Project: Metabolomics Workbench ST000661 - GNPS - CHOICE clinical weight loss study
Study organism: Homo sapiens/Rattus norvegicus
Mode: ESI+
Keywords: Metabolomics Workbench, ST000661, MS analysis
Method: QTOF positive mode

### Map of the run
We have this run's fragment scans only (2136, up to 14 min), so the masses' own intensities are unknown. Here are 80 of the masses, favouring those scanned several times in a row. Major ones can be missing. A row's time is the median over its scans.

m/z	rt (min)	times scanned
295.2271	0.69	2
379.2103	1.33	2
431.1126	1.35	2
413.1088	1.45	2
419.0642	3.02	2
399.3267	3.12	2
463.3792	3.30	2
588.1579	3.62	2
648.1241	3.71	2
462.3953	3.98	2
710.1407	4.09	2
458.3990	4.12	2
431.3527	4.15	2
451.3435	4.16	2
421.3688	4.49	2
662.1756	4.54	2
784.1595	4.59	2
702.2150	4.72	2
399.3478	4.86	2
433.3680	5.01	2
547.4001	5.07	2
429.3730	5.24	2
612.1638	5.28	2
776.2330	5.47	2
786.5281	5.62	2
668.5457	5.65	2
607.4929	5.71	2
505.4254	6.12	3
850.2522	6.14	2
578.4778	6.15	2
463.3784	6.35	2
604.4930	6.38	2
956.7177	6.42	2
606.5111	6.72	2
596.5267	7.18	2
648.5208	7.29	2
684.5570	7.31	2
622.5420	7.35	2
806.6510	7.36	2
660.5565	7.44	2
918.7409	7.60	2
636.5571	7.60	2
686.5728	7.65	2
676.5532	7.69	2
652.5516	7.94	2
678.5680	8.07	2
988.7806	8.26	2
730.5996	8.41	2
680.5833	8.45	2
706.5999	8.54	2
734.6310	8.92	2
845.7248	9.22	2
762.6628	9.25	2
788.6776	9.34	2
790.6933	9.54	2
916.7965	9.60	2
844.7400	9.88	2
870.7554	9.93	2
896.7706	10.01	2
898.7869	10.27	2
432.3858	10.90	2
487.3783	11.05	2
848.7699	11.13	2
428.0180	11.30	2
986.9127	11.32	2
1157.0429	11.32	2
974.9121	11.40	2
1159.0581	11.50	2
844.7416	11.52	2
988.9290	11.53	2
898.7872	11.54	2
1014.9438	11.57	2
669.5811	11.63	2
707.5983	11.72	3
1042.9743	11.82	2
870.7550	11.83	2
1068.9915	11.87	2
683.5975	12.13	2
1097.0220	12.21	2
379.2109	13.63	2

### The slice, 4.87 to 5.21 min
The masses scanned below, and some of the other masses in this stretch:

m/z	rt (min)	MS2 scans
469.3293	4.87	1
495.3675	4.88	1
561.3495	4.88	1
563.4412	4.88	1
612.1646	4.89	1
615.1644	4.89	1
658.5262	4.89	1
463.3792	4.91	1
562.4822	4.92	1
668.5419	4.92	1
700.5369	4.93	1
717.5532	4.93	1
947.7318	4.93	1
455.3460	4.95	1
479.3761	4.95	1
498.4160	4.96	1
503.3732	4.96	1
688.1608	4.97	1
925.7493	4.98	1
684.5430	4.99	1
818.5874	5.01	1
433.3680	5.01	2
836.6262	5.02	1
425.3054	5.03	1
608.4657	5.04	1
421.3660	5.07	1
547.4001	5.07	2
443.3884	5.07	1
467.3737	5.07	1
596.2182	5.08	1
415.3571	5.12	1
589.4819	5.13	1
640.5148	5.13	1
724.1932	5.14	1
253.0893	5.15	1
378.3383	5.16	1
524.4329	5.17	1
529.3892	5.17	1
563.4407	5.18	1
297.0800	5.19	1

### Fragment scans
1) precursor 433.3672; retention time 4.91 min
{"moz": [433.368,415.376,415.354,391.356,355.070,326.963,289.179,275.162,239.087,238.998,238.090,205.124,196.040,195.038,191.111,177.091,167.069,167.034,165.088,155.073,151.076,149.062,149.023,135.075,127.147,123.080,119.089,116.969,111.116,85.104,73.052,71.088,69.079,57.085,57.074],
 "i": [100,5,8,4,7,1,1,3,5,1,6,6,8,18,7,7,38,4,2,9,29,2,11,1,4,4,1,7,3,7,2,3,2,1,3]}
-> Ion formula probably C28H49O3+. A better scan would help confirm this.

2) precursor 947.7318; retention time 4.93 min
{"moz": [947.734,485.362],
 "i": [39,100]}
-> Ion C58H100NaO8+, likely [2M+Na]+ of C29H50O4; structure open. This ion alone may not settle the call. Confidence 0.82.

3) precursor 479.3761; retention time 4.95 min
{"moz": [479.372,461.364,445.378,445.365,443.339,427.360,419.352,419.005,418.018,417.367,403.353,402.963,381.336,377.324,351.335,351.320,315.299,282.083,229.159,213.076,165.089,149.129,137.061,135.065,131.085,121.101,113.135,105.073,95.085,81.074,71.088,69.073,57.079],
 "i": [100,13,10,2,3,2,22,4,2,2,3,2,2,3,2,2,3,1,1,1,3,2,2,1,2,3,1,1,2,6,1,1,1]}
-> Mass differences fit H2O to 461.364. By mass alone: 137.061 C8H9O2+, 131.085 C10H11+, 121.101 C9H13+.

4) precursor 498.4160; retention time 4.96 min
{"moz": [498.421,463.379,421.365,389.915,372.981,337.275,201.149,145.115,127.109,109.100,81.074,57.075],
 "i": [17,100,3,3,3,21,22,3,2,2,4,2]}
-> Level 3: DG 8:0_18:2 | C29H52O5 | [M+NH4]+.
Peak assignments: 498.421 precursor | 463.379 C29H51O4+ loss of H2O + NH3 | 337.275 C21H37O3+ | 201.149 C11H21O3+

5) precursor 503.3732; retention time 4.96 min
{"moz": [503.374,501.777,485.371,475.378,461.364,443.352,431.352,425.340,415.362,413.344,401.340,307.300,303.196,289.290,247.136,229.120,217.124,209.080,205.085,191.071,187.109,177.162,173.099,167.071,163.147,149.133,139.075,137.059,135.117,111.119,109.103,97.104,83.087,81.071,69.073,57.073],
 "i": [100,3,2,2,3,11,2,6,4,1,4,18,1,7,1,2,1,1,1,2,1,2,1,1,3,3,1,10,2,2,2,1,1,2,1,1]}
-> Elutes with scan 4, and the two masses fit one molecule, C29H52O5, as [M+NH4]+ there and [M+Na]+ here. Without that clue: Composition C31H51O5+; not identified further. Confidence 0.98.
Peak assignments: 503.374 precursor | 475.378 C30H51O4+ loss of CO | 461.364 C29H49O4+ loss of C2H2O | 443.352 C29H47O3+ loss of C2H4O2 | 431.352 C28H47O3+ loss of C3H4O2 | 425.340 C29H45O2+ loss of C2H6O3 | 413.344 C28H45O2+ loss of C3H6O3 | 401.340 C27H45O2+ | 307.300 C21H39O+ | 303.196 C19H27O3+ | 289.290 C21H37+ | 217.124 C14H17O2+ | 205.085 C12H13O3+ | 191.071 C11H11O3+ | 167.071 C9H11O3+ | 149.133 C11H17+ | 139.075 C8H11O2+ | 137.059 C8H9O2+ | 135.117 C10H15+ | 81.071 C6H9+

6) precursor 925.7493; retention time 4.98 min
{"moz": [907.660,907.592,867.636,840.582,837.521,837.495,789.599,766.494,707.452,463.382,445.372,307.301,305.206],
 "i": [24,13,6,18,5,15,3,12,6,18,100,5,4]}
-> Elutes with scan 2, and together they fit one molecule, C29H50O4, as [2M+Na]+ there and [2M+H]+ here. That would make the ion C58H101O8+.

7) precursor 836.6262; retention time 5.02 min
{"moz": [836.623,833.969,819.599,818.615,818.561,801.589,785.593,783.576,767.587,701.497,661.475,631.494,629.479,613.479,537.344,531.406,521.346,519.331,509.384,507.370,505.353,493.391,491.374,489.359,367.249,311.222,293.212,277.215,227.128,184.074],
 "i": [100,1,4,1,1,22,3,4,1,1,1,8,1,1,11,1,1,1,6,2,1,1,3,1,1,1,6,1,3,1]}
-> Mass differences fit NH3 to 819.599, H2O + NH3 to 801.589.

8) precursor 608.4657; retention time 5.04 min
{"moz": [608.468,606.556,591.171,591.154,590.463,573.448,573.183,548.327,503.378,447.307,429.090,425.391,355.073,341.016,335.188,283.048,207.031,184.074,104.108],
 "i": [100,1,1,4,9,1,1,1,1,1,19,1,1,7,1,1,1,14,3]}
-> Fragments are those of a lysophosphatidylcholine. Mass fits LPC 24:0, C32H66NO7P, as [M+H]+.
Peak assignments: 608.468 precursor | 184.074 C5H15NO4P+ | 104.108 C5H14NO+

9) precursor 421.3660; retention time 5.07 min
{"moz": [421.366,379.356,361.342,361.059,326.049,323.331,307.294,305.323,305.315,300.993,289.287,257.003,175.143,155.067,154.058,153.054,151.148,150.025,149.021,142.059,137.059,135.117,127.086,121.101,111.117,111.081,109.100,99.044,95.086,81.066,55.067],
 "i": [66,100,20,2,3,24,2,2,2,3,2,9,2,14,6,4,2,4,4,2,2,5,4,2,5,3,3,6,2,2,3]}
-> Composition C27H49O3+; not identified further. Confidence 0.97.
Peak assignments: 421.366 precursor | 379.356 C25H47O2+ loss of C2H2O | 323.331 C22H43O+ loss of C5H6O2 | 153.054 C8H9O3+ | 135.117 C10H15+ | 111.117 C8H15+ | 99.044 C5H7O2+

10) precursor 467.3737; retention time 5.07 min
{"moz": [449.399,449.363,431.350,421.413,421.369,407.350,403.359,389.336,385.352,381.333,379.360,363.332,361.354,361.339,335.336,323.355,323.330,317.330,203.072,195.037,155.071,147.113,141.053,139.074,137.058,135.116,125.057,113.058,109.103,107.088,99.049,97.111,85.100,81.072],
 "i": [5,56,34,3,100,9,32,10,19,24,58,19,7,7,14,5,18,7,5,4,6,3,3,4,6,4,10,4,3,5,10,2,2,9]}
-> Mass differences fit H2O to 449.363, CH2O2 to 421.369, CH2O2 + H2O to 403.359. By mass alone: 155.071 C8H11O3+.

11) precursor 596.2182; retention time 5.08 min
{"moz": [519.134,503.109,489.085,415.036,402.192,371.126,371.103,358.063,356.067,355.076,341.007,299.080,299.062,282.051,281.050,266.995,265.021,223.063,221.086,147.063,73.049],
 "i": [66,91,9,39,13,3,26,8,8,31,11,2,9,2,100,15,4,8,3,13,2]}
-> Reads as siloxane background ion. Confidence 0.95.

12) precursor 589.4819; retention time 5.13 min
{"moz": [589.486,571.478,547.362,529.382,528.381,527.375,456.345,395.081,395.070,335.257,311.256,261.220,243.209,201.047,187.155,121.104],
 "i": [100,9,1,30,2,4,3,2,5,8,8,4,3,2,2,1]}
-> Ion formula probably C37H65O5+.

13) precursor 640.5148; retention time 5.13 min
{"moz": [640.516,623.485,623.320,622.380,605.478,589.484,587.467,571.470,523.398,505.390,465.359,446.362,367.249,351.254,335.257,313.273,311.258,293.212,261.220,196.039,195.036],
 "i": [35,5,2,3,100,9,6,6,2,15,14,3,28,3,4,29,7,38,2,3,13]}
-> Ion C37H70NO7+, likely [M+NH4]+ of C37H66O7; structure open. Confidence 0.77.
Peak assignments: 640.516 precursor | 605.478 C37H65O6+ loss of H2O + NH3 | 587.467 C37H63O5+ loss of 2 H2O + NH3 | 465.359 C28H49O5+ | 367.249 C21H35O5+ | 313.273 C19H37O3+ | 311.258 C19H35O3+ | 293.212 C18H29O3+

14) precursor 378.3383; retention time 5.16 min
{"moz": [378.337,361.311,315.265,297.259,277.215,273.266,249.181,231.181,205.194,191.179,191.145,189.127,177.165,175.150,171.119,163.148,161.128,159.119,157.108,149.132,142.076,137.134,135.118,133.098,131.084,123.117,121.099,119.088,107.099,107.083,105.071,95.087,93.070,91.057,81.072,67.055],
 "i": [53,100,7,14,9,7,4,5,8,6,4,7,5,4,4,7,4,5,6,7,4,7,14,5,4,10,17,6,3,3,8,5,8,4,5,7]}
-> A weak lead: FA 22:4 ethyl ester, C24H40O2, [M+NH4]+. Confidence 0.67.
Peak assignments: 378.337 precursor | 361.311 C24H41O2+ loss of NH3 | 297.259 C22H33+ | 205.194 C15H25+ | 191.179 C14H23+ | 189.127 C13H17O+ | 177.165 C13H21+ | 163.148 C12H19+ | 149.132 C11H17+ | 135.118 C10H15+ | 123.117 C9H15+ | 93.070 C7H9+

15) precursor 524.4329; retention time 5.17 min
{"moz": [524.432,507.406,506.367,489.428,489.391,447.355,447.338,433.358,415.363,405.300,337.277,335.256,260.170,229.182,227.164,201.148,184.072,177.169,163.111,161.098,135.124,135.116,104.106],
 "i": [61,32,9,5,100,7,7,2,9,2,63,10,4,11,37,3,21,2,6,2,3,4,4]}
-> Lipid: DG 10:1_18:2 (C31H54O5, [M+NH4]+).
Peak assignments: 524.432 precursor | 507.406 C31H55O5+ loss of NH3 | 229.182 C16H23N+• | 227.164 C13H23O3+

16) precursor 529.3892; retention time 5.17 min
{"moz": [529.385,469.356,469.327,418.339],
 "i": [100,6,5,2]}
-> Comes out with scan 15, and together they fit one molecule, C31H54O5, as [M+NH4]+ there and [M+Na]+ here. The ion is then C31H54NaO5+.

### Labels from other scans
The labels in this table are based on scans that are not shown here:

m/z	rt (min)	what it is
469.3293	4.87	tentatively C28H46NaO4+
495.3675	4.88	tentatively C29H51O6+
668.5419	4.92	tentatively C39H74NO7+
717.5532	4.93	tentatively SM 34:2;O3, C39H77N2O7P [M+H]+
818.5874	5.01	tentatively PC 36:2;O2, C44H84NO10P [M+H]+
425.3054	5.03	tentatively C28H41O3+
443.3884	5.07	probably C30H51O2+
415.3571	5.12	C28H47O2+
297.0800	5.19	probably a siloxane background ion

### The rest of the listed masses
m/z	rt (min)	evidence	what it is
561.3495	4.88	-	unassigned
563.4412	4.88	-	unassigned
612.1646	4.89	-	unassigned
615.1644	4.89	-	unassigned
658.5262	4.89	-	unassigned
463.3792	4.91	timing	probably [M+H]+ of the molecule that gives 947.7318 (C29H50O4)
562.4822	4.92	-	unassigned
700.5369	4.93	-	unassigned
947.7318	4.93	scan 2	probably C29H50O4 [2M+Na]+
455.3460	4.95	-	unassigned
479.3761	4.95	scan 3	unassigned
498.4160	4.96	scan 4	DG 8:0_18:2, C29H52O5 [M+NH4]+
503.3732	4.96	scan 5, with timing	C31H51O5+, though it may just be [M+Na]+ of the molecule that gives 498.4160 (DG 8:0_18:2)
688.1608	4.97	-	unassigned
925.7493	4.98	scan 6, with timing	probably [2M+H]+ of the molecule that gives 947.7318 (C29H50O4)
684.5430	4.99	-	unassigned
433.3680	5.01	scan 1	tentatively C28H49O3+
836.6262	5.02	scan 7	unassigned
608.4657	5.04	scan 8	LPC 24:0, C32H66NO7P [M+H]+
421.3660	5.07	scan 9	C27H49O3+
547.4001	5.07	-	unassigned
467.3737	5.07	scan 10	unassigned
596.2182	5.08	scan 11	probably a siloxane background ion
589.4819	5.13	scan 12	tentatively C37H65O5+
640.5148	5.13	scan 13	probably C37H66O7 [M+NH4]+
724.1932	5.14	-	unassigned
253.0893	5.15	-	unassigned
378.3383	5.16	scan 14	tentatively FA 22:4 ethyl ester, C24H40O2 [M+NH4]+
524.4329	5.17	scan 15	DG 10:1_18:2, C31H54O5 [M+NH4]+
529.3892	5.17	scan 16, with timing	probably [M+Na]+ of the molecule that gives 524.4329 (DG 10:1_18:2)
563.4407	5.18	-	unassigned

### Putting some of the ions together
- At 4.93 min, 3 masses probably come from one molecule, C29H50O4: 947.7318 [2M+Na]+, 463.3792 [M+H]+ and 925.7493 [2M+H]+.
- At 5.17 min, 2 masses probably come from one molecule, DG 10:1_18:2 (C31H54O5): 524.4329 [M+NH4]+ and 529.3892 [M+Na]+.